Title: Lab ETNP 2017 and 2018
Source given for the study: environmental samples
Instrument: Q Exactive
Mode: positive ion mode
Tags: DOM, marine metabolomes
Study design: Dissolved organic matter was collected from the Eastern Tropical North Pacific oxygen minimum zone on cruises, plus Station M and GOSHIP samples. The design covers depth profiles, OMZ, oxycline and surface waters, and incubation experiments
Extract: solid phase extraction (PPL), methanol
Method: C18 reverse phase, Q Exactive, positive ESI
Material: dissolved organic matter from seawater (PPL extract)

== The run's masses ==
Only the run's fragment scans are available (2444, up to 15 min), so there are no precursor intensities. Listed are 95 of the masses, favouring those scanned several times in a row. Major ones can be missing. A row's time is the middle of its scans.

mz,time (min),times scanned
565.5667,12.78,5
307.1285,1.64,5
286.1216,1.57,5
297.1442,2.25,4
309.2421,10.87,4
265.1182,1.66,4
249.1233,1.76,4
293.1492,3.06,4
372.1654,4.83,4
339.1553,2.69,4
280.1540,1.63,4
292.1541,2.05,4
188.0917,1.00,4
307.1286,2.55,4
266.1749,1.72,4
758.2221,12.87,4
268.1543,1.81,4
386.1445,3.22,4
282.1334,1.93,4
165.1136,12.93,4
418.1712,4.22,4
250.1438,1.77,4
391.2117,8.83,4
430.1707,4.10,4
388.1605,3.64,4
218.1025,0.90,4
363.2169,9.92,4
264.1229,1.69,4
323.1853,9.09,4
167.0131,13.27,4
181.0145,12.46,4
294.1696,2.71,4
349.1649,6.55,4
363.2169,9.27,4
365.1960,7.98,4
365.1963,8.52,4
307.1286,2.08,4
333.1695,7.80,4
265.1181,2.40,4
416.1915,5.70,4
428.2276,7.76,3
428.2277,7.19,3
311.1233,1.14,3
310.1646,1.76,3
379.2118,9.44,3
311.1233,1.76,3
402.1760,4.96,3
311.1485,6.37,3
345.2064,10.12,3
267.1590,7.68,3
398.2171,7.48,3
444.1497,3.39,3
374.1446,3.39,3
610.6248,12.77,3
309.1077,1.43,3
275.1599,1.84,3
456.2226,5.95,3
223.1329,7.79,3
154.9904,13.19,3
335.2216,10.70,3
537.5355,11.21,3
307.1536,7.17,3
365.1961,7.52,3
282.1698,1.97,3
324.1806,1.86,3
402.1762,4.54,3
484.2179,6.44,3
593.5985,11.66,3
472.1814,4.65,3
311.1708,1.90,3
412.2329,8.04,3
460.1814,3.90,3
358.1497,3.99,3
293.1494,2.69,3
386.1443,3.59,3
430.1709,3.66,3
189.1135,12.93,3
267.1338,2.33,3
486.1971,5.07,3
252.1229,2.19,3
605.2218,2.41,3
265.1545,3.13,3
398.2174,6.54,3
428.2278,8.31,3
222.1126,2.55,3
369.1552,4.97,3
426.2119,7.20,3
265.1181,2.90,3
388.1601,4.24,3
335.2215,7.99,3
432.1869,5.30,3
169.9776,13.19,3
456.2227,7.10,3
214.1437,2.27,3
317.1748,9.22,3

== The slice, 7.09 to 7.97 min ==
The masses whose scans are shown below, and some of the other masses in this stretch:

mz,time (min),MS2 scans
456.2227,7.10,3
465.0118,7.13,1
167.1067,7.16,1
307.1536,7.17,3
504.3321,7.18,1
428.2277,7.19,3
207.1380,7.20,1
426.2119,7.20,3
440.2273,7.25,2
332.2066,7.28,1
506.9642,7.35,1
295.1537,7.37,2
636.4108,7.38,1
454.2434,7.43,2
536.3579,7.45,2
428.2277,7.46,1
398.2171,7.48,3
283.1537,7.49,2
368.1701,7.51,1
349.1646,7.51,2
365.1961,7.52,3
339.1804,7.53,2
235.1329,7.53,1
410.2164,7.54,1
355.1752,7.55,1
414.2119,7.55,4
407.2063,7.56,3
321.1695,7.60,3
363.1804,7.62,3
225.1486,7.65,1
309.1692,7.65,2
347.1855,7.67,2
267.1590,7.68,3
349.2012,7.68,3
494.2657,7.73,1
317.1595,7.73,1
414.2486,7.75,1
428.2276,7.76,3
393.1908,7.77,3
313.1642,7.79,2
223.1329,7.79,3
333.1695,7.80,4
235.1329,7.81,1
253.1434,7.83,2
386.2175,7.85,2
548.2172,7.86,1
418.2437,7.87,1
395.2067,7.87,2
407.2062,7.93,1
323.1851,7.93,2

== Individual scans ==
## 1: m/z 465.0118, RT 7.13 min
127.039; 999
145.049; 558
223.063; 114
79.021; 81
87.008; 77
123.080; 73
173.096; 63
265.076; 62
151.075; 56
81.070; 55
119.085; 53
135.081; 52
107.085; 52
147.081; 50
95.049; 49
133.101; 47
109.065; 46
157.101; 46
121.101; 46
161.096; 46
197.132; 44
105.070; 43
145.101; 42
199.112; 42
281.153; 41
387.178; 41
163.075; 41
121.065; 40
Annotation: Low-mass fragments fit 127.039 C6H7O3+, 123.080 C8H11O+, 119.085 C9H11+, 107.085 C8H11+, 87.008 C3H3O3+, 81.070 C6H9+. Candidate ion formulas, none certain: C19H13O12S+ 0.47.

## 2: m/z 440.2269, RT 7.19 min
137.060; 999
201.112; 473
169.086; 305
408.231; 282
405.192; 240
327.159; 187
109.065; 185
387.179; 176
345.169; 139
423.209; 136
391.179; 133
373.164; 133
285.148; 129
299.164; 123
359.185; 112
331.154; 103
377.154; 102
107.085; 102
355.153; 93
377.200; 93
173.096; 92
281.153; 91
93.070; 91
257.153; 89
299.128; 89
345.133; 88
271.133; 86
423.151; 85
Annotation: Likely formula C22H30O8 ([M+NH4]+, ion C22H34NO8+).
Fragment ions: 93.070: C7H9+; 107.085: C8H11+; 109.065: C7H9O+; 137.060: C8H9O2+; 169.086: C9H13O3+; 173.096: C12H13O+; 201.112: C10H17O4+; 257.153: C17H21O2+ loss of C5H13NO6; 281.153: C19H21O2+; 299.164: C19H23O3+; 327.159: C20H23O4+; 331.154: C19H23O5+; 345.133: C19H21O6+; 345.169: C20H25O5+; 355.153: C21H23O5+; 359.185: C21H27O5+; 373.164: C21H25O6+; 387.179: C22H27O6+ loss of 2 H2O + NH3; 405.192: C22H29O7+ loss of H2O + NH3

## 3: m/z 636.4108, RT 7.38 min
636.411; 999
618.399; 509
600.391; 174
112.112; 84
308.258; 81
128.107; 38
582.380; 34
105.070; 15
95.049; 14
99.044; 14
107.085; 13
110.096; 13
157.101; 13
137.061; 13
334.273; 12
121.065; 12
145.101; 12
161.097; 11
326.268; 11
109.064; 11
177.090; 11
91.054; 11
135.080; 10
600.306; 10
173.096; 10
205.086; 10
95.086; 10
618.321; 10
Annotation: Formula only (level 4): C35H57NO9, [M+H]+.
Fragment ions: 112.112: C7H14N+; 128.107: C7H14NO+; 308.258: C19H34NO2+; 582.380: C35H52NO6+ loss of 3 H2O; 600.391: C35H54NO7+ loss of 2 H2O; 618.399: C35H56NO8+ loss of H2O; 636.411: C35H58NO9+ precursor

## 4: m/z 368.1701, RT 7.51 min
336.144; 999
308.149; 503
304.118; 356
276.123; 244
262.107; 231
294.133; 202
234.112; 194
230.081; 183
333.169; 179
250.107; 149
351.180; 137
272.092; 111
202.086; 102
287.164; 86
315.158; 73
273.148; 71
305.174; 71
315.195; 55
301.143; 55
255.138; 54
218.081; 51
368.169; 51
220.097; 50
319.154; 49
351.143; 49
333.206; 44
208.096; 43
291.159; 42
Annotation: Likely formula C18H25NO7 ([M+H]+, ion C18H26NO7+).
Fragment ions: 202.086: C12H12NO2+ loss of C6H14O5; 208.096: C11H14NO3+ loss of C7H12O4; 218.081: C12H12NO3+ loss of C6H14O4; 220.097: C12H14NO3+ loss of C6H12O4; 234.112: C13H16NO3+ loss of C5H10O4; 250.107: C13H16NO4+ loss of C5H10O3; 255.138: C17H19O2+; 262.107: C14H16NO4+ loss of C4H10O3; 272.092: C15H14NO4+; 273.148: C17H21O3+ loss of CH5NO4; 276.123: C15H18NO4+ loss of C3H8O3; 291.159: C17H23O4+ loss of CH3NO3; 294.133: C15H20NO5+ loss of C3H6O2; 304.118: C16H18NO5+; 308.149: C16H22NO5+ loss of C2H4O2; 336.144: C17H22NO6+ loss of CH4O; 351.143: C18H23O7+ loss of NH3; 368.169: C18H26NO7+ precursor

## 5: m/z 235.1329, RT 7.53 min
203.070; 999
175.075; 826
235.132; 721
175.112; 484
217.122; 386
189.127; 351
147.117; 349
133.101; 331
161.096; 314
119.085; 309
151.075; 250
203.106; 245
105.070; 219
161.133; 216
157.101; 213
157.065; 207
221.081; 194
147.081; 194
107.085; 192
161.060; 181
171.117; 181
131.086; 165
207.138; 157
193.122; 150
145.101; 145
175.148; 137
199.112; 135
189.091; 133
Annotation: The ion is C14H19O3+.
Fragment ions: 105.070: C8H9+ loss of C6H10O3; 107.085: C8H11+ loss of C6H8O3; 119.085: C9H11+ loss of C5H8O3; 131.086: C10H11+ loss of C4H8O3; 147.081: C10H11O+ loss of C4H8O2; 147.117: C11H15+ loss of C3H4O3; 151.075: C9H11O2+ loss of C5H8O; 157.065: C11H9O+; 161.060: C10H9O2+ loss of C4H10O; 161.096: C11H13O+ loss of C3H6O2; 161.133: C12H17+ loss of C2H2O3; 171.117: C13H15+ loss of CH2O2 + H2O; 175.075: C11H11O2+ loss of C3H8O; 175.112: C12H15O+ loss of C2H4O2; 189.091: C12H13O2+ loss of C2H6O; 189.127: C13H17O+ loss of CH2O2; 193.122: C12H17O2+ loss of C2H2O; 199.112: C14H15O+ loss of 2 H2O; 203.106: C13H15O2+ loss of CH4O; 207.138: C13H19O2+ loss of CO; 217.122: C14H17O2+ loss of H2O; 235.132: C14H19O3+ precursor

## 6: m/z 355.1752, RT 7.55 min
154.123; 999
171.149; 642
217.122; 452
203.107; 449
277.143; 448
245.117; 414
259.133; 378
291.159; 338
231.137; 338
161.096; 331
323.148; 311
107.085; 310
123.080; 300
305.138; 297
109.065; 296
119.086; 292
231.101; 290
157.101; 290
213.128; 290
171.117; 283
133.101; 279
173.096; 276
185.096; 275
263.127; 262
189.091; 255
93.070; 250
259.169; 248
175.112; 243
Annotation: Likely formula C18H26O7 ([M+H]+, ion C18H27O7+). A better scan would help confirm this.
Fragment ions: 93.070: C7H9+; 107.085: C8H11+; 109.065: C7H9O+; 119.086: C9H11+; 123.080: C8H11O+; 161.096: C11H13O+ loss of C7H14O6; 171.117: C13H15+ loss of C5H12O7; 173.096: C12H13O+ loss of C6H14O6; 175.112: C12H15O+ loss of C6H12O6; 185.096: C13H13O+; 189.091: C12H13O2+ loss of C6H14O5; 203.107: C13H15O2+ loss of C5H12O5; 213.128: C15H17O+; 217.122: C14H17O2+ loss of C4H10O5; 231.137: C15H19O2+ loss of C3H8O5; 245.117: C15H17O3+; 259.133: C16H19O3+; 259.169: C17H23O2+ loss of CH4O5; 263.127: C15H19O4+ loss of C3H8O3; 277.143: C16H21O4+ loss of C2H6O3; 291.159: C17H23O4+ loss of CH2O2 + H2O; 305.138: C17H21O5+; 323.148: C17H23O6+ loss of CH4O

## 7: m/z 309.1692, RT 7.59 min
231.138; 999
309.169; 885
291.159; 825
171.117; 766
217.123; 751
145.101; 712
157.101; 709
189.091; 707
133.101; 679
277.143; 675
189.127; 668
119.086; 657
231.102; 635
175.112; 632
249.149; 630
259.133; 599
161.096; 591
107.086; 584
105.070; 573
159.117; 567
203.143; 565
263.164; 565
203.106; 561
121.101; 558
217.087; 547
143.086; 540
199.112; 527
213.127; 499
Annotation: The ion is C17H25O5+.
Fragment ions: 105.070: C8H9+; 107.086: C8H11+; 119.086: C9H11+ loss of C8H14O5; 121.101: C9H13+ loss of C8H12O5; 143.086: C11H11+ loss of C6H14O5; 159.117: C12H15+ loss of C5H10O5; 161.096: C11H13O+ loss of C6H12O4; 171.117: C13H15+ loss of C4H10O5; 175.112: C12H15O+ loss of C5H10O4; 189.091: C12H13O2+ loss of C5H12O3; 189.127: C13H17O+ loss of C4H8O4; 199.112: C14H15O+; 203.106: C13H15O2+ loss of C4H10O3; 203.143: C14H19O+ loss of C3H6O4; 213.127: C15H17O+; 217.123: C14H17O2+ loss of C3H8O3; 231.102: C14H15O3+; 231.138: C15H19O2+ loss of C2H6O3; 249.149: C15H21O3+ loss of C2H4O2; 259.133: C16H19O3+; 263.164: C16H23O3+ loss of CH2O2; 277.143: C16H21O4+ loss of CH4O; 291.159: C17H23O4+ loss of H2O; 309.169: C17H25O5+ precursor

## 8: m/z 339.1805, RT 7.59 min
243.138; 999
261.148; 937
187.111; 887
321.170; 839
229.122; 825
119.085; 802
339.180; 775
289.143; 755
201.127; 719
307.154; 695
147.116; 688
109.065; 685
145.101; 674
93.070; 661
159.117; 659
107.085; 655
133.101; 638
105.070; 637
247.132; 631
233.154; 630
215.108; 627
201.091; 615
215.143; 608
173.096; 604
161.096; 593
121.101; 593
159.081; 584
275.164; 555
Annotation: The ion is C18H27O6+.
Fragment ions: 93.070: C7H9+; 105.070: C8H9+; 107.085: C8H11+; 109.065: C7H9O+; 119.085: C9H11+; 121.101: C9H13+; 147.116: C11H15+ loss of C7H12O6; 159.081: C11H11O+ loss of C7H16O5; 159.117: C12H15+ loss of C6H12O6; 161.096: C11H13O+ loss of C7H14O5; 173.096: C12H13O+ loss of C6H14O5; 187.111: C13H15O+ loss of C5H12O5; 201.127: C14H17O+ loss of C4H10O5; 215.143: C15H19O+ loss of C3H8O5; 229.122: C15H17O2+; 233.154: C15H21O2+ loss of C3H6O4; 243.138: C16H19O2+; 247.132: C15H19O3+ loss of C3H8O3; 261.148: C16H21O3+ loss of C2H6O3; 275.164: C17H23O3+ loss of CH2O2 + H2O; 289.143: C17H21O4+; 307.154: C17H23O5+ loss of CH4O; 321.170: C18H25O5+ loss of H2O; 339.180: C18H27O6+ precursor

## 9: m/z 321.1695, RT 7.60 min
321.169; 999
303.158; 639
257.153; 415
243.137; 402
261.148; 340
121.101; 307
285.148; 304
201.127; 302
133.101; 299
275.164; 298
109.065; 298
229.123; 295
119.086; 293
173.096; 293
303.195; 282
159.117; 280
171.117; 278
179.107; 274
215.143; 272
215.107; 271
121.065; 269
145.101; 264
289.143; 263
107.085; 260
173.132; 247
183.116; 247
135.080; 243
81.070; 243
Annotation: The ion is C18H25O5+.
Fragment ions: 81.070: C6H9+; 107.085: C8H11+; 109.065: C7H9O+; 119.086: C9H11+; 121.065: C8H9O+; 121.101: C9H13+; 159.117: C12H15+ loss of C6H10O5; 171.117: C13H15+ loss of C5H10O5; 173.096: C12H13O+ loss of C6H12O4; 173.132: C13H17+ loss of C5H8O5; 179.107: C11H15O2+ loss of C7H10O3; 183.116: C14H15+ loss of C4H10O5; 201.127: C14H17O+ loss of C4H8O4; 215.107: C14H15O2+ loss of C4H10O3; 215.143: C15H19O+ loss of C3H6O4; 229.123: C15H17O2+ loss of C3H8O3; 243.137: C16H19O2+ loss of C2H6O3; 257.153: C17H21O2+ loss of CH2O2 + H2O; 261.148: C16H21O3+ loss of C2H4O2; 275.164: C17H23O3+ loss of CH2O2; 285.148: C18H21O3+ loss of 2 H2O; 289.143: C17H21O4+ loss of CH4O; 303.158: C18H23O4+ loss of H2O; 321.169: C18H25O5+ precursor

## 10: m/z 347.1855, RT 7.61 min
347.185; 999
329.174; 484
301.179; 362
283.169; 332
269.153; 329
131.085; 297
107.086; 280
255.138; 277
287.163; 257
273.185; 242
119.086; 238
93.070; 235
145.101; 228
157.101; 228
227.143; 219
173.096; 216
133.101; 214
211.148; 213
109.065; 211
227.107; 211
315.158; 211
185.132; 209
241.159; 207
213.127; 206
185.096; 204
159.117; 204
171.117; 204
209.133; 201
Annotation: The ion is C20H27O5+.
Fragment ions: 93.070: C7H9+; 107.086: C8H11+; 109.065: C7H9O+; 119.086: C9H11+; 131.085: C10H11+; 159.117: C12H15+ loss of C8H12O5; 171.117: C13H15+ loss of C7H12O5; 173.096: C12H13O+ loss of C8H14O4; 185.096: C13H13O+ loss of C7H14O4; 185.132: C14H17+ loss of C6H10O5; 209.133: C16H17+ loss of C4H10O5; 211.148: C16H19+ loss of C4H8O5; 213.127: C15H17O+ loss of C5H10O4; 227.107: C15H15O2+ loss of C5H12O3; 227.143: C16H19O+ loss of C4H8O4; 241.159: C17H21O+ loss of C3H6O4; 255.138: C17H19O2+ loss of C3H8O3; 269.153: C18H21O2+ loss of C2H6O3; 273.185: C18H25O2+ loss of C2H2O3; 283.169: C19H23O2+ loss of CH2O2 + H2O; 287.163: C18H23O3+ loss of C2H4O2; 301.179: C19H25O3+ loss of CH2O2; 315.158: C19H23O4+ loss of CH4O; 329.174: C20H25O4+ loss of H2O; 347.185: C20H27O5+ precursor

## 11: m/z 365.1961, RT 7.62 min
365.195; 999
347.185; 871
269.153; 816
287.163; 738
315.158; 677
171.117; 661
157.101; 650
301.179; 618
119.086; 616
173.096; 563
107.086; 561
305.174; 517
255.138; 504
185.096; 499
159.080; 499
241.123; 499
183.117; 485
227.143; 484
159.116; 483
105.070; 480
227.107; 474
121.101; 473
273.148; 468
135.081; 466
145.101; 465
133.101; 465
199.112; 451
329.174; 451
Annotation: The ion is C20H29O6+.
Fragment ions: 105.070: C8H9+; 107.086: C8H11+; 119.086: C9H11+; 121.101: C9H13+; 159.080: C11H11O+; 159.116: C12H15+; 171.117: C13H15+ loss of C7H14O6; 173.096: C12H13O+ loss of C8H16O5; 183.117: C14H15+ loss of C6H14O6; 185.096: C13H13O+ loss of C7H16O5; 199.112: C14H15O+ loss of C6H14O5; 227.143: C16H19O+ loss of C4H10O5; 255.138: C17H19O2+; 269.153: C18H21O2+; 273.148: C17H21O3+ loss of C3H8O3; 287.163: C18H23O3+ loss of C2H6O3; 301.179: C19H25O3+ loss of CH2O2 + H2O; 305.174: C18H25O4+ loss of C2H4O2; 315.158: C19H23O4+; 329.174: C20H25O4+ loss of 2 H2O; 347.185: C20H27O5+ loss of H2O; 365.195: C20H29O6+ precursor

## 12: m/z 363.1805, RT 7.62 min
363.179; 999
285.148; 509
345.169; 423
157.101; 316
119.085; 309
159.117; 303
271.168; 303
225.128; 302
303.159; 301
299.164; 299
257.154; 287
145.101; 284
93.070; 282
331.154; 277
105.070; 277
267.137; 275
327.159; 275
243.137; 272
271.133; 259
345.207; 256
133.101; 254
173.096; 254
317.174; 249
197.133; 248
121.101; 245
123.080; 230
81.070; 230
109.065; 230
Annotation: The ion is C20H27O6+.
Fragment ions: 81.070: C6H9+; 93.070: C7H9+; 105.070: C8H9+; 109.065: C7H9O+; 119.085: C9H11+; 121.101: C9H13+; 123.080: C8H11O+; 159.117: C12H15+; 173.096: C12H13O+ loss of C8H14O5; 197.133: C15H17+ loss of C5H10O6; 225.128: C16H17O+ loss of C4H10O5; 257.154: C17H21O2+ loss of C3H6O4; 267.137: C18H19O2+; 271.133: C17H19O3+ loss of C3H8O3; 285.148: C18H21O3+ loss of C2H6O3; 299.164: C19H23O3+ loss of CH2O2 + H2O; 303.159: C18H23O4+ loss of C2H4O2; 317.174: C19H25O4+ loss of CH2O2; 327.159: C20H23O4+ loss of 2 H2O; 331.154: C19H23O5+ loss of CH4O; 345.169: C20H25O5+ loss of H2O; 363.179: C20H27O6+ precursor

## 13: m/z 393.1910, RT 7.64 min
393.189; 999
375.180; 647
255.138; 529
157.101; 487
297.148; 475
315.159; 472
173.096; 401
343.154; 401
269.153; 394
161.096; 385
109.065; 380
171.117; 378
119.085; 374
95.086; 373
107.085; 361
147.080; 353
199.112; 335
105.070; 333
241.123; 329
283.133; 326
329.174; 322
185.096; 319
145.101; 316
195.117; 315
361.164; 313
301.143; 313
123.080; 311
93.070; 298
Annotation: The ion is C21H29O7+.
Fragment ions: 93.070: C7H9+; 95.086: C7H11+; 105.070: C8H9+; 107.085: C8H11+; 109.065: C7H9O+; 119.085: C9H11+; 123.080: C8H11O+; 147.080: C10H11O+; 161.096: C11H13O+; 171.117: C13H15+; 173.096: C12H13O+; 185.096: C13H13O+; 195.117: C15H15+ loss of C6H14O7; 199.112: C14H15O+ loss of C7H14O6; 241.123: C16H17O2+ loss of C5H12O5; 255.138: C17H19O2+ loss of C4H10O5; 269.153: C18H21O2+ loss of C3H8O5; 283.133: C18H19O3+; 297.148: C19H21O3+; 301.143: C18H21O4+ loss of C3H8O3; 315.159: C19H23O4+ loss of C2H6O3; 329.174: C20H25O4+ loss of CH2O2 + H2O; 343.154: C20H23O5+; 361.164: C20H25O6+ loss of CH4O; 375.180: C21H27O6+ loss of H2O; 393.189: C21H29O7+ precursor

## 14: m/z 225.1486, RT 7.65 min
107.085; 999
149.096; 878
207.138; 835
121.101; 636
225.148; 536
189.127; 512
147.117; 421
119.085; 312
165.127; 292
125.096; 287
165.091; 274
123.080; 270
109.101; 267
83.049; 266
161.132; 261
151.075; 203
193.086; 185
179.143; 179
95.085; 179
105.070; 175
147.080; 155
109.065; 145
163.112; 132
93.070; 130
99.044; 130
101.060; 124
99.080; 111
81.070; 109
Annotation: Likely formula C13H20O3 ([M+H]+, ion C13H21O3+).
Fragment ions: 81.070: C6H9+ loss of C7H12O3; 83.049: C5H7O+ loss of C8H14O2; 93.070: C7H9+ loss of C6H12O3; 95.085: C7H11+ loss of C6H10O3; 99.044: C5H7O2+ loss of C8H14O; 99.080: C6H11O+ loss of C7H10O2; 101.060: C5H9O2+ loss of C8H12O; 105.070: C8H9+ loss of C5H12O3; 107.085: C8H11+ loss of C5H10O3; 109.065: C7H9O+ loss of C6H12O2; 109.101: C8H13+ loss of C5H8O3; 119.085: C9H11+ loss of C4H10O3; 121.101: C9H13+ loss of C4H8O3; 123.080: C8H11O+ loss of C5H10O2; 125.096: C8H13O+ loss of C5H8O2; 147.080: C10H11O+; 147.117: C11H15+ loss of C2H6O3; 149.096: C10H13O+ loss of C3H8O2; 151.075: C9H11O2+ loss of C4H10O; 161.132: C12H17+ loss of CH2O2 + H2O; 163.112: C11H15O+ loss of C2H6O2; 165.091: C10H13O2+ loss of C3H8O; 165.127: C11H17O+ loss of C2H4O2; 179.143: C12H19O+ loss of CH2O2; 189.127: C13H17O+ loss of 2 H2O; 207.138: C13H19O2+ loss of H2O; 225.148: C13H21O3+ precursor

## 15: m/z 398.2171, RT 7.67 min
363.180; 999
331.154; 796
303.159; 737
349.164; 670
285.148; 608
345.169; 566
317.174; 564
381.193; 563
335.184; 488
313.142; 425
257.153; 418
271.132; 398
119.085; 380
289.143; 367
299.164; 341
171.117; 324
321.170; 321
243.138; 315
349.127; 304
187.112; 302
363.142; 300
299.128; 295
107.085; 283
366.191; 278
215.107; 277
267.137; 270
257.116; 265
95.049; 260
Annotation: The ion is C20H32NO7+.
Fragment ions: 95.049: C6H7O+; 107.085: C8H11+; 119.085: C9H11+; 171.117: C13H15+; 187.112: C13H15O+; 215.107: C14H15O2+; 257.153: C17H21O2+; 271.132: C17H19O3+; 285.148: C18H21O3+; 289.143: C17H21O4+; 299.128: C18H19O4+; 299.164: C19H23O3+; 303.159: C18H23O4+; 313.142: C19H21O4+; 317.174: C19H25O4+; 321.170: C18H25O5+ loss of C2H7NO2; 331.154: C19H23O5+; 335.184: C19H27O5+ loss of CH5NO2; 345.169: C20H25O5+ loss of 2 H2O + NH3; 349.164: C19H25O6+; 363.180: C20H27O6+ loss of H2O + NH3; 366.191: C19H28NO6+ loss of CH4O

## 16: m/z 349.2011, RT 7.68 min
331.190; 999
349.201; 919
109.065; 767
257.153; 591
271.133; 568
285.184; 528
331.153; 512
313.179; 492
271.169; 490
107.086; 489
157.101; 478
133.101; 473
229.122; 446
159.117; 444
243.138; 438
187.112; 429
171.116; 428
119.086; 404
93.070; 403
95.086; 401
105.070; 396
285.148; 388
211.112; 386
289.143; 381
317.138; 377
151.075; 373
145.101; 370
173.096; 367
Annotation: The ion is C20H29O5+.
Fragment ions: 93.070: C7H9+; 95.086: C7H11+; 105.070: C8H9+; 107.086: C8H11+; 109.065: C7H9O+; 119.086: C9H11+; 151.075: C9H11O2+ loss of C11H18O3; 159.117: C12H15+ loss of C8H14O5; 171.116: C13H15+ loss of C7H14O5; 173.096: C12H13O+ loss of C8H16O4; 187.112: C13H15O+ loss of C7H14O4; 229.122: C15H17O2+ loss of C5H12O3; 243.138: C16H19O2+ loss of C4H10O3; 257.153: C17H21O2+ loss of C3H8O3; 271.133: C17H19O3+; 271.169: C18H23O2+ loss of C2H6O3; 285.148: C18H21O3+; 285.184: C19H25O2+ loss of CH2O2 + H2O; 289.143: C17H21O4+ loss of C3H8O; 313.179: C20H25O3+ loss of 2 H2O; 331.190: C20H27O4+ loss of H2O; 349.201: C20H29O5+ precursor

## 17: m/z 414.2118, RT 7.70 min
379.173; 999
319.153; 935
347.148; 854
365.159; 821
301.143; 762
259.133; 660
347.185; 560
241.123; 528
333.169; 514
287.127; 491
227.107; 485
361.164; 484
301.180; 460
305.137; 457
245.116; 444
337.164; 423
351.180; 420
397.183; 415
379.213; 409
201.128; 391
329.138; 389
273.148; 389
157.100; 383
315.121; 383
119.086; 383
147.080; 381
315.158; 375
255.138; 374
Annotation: Likely formula C20H28O8 ([M+NH4]+, ion C20H32NO8+).
Fragment ions: 119.086: C9H11+; 147.080: C10H11O+; 201.128: C14H17O+; 227.107: C15H15O2+; 255.138: C17H19O2+; 273.148: C17H21O3+; 287.127: C17H19O4+; 301.143: C18H21O4+; 301.180: C19H25O3+; 305.137: C17H21O5+; 315.158: C19H23O4+; 319.153: C18H23O5+; 329.138: C19H21O5+; 333.169: C19H25O5+; 337.164: C18H25O6+ loss of C2H7NO2; 347.148: C19H23O6+; 351.180: C19H27O6+ loss of CH5NO2; 361.164: C20H25O6+ loss of 2 H2O + NH3; 365.159: C19H25O7+

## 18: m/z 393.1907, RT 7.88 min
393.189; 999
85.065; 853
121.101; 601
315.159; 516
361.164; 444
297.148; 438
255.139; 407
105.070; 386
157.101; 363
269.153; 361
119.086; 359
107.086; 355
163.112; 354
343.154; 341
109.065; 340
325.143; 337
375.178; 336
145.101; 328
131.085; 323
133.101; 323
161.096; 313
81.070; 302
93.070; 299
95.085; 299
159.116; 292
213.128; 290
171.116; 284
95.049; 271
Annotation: The ion is C21H29O7+.
Fragment ions: 81.070: C6H9+; 85.065: C5H9O+; 93.070: C7H9+; 95.049: C6H7O+; 95.085: C7H11+; 105.070: C8H9+; 107.086: C8H11+; 109.065: C7H9O+; 119.086: C9H11+; 121.101: C9H13+; 131.085: C10H11+; 159.116: C12H15+; 161.096: C11H13O+; 163.112: C11H15O+; 171.116: C13H15+; 213.128: C15H17O+ loss of C6H12O6; 255.139: C17H19O2+ loss of C4H10O5; 269.153: C18H21O2+ loss of C3H8O5; 297.148: C19H21O3+; 315.159: C19H23O4+ loss of C2H6O3; 325.143: C20H21O4+; 343.154: C20H23O5+; 361.164: C20H25O6+ loss of CH4O; 393.189: C21H29O7+ precursor

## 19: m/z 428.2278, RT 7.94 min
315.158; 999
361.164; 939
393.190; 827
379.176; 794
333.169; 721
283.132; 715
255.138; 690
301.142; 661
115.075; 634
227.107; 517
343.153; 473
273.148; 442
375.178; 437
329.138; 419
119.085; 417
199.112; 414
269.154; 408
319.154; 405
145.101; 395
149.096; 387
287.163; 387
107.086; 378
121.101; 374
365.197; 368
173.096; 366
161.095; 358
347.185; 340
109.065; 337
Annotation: Likely formula C21H30O8 ([M+NH4]+, ion C21H34NO8+).
Fragment ions: 107.086: C8H11+; 109.065: C7H9O+; 115.075: C6H11O2+; 119.085: C9H11+; 121.101: C9H13+; 149.096: C10H13O+; 161.095: C11H13O+; 173.096: C12H13O+; 199.112: C14H15O+; 227.107: C15H15O2+; 269.154: C18H21O2+; 283.132: C18H19O3+; 287.163: C18H23O3+; 301.142: C18H21O4+; 315.158: C19H23O4+; 319.154: C18H23O5+; 329.138: C19H21O5+; 333.169: C19H25O5+; 343.153: C20H23O5+; 347.185: C20H27O5+; 361.164: C20H25O6+; 365.197: C20H29O6+ loss of CH5NO2; 379.176: C20H27O7+; 393.190: C21H29O7+ loss of H2O + NH3

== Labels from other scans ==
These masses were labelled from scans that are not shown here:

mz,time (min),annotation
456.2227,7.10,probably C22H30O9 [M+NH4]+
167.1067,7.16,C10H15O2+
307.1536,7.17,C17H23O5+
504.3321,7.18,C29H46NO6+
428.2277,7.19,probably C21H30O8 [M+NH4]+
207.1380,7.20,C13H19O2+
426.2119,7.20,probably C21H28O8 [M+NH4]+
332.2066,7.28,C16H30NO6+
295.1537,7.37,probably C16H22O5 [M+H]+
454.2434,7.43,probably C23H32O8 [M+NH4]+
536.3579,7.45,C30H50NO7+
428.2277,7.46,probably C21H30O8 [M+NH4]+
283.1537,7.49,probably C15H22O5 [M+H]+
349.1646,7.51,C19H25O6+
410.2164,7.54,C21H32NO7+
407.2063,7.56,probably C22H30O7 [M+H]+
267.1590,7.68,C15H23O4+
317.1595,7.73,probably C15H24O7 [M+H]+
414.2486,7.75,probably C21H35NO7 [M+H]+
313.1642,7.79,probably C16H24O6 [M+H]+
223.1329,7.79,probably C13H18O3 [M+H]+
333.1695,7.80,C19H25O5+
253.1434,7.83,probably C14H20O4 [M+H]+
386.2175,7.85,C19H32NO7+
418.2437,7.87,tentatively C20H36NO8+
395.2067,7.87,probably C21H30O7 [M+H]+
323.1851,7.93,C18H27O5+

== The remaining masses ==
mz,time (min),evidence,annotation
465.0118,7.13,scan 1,unassigned
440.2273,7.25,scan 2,probably C22H30O8 [M+NH4]+
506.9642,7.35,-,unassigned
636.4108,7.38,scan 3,probably C35H57NO9 [M+H]+
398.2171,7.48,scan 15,C20H32NO7+
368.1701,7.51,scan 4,probably C18H25NO7 [M+H]+
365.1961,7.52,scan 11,C20H29O6+
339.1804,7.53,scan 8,C18H27O6+
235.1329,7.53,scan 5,C14H19O3+
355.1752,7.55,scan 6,probably C18H26O7 [M+H]+
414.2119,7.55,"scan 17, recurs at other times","probably C20H28O8 [M+NH4]+ (perhaps background, or a peak's tail)"
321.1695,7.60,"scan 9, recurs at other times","C18H25O5+ (perhaps background, or a peak's tail)"
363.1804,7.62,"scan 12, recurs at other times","C20H27O6+ (perhaps background, or a peak's tail)"
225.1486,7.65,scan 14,probably C13H20O3 [M+H]+
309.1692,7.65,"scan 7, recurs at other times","C17H25O5+ (perhaps background, or a peak's tail)"
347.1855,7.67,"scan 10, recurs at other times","C20H27O5+ (perhaps background, or a peak's tail)"
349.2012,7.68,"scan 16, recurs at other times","C20H29O5+ (perhaps background, or a peak's tail)"
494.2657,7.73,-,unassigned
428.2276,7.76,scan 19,probably C21H30O8 [M+NH4]+
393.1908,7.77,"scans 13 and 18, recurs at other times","C21H29O7+ (perhaps background, or a peak's tail)"
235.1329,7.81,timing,probably [M+H-H2O]+ of the molecule that gives 253.1434 (C14H20O4)
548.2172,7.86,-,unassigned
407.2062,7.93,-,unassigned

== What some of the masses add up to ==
- At 7.83 min, 2 masses probably come from one molecule, C14H20O4: 253.1434 [M+H]+ and 235.1329 [M+H-H2O]+.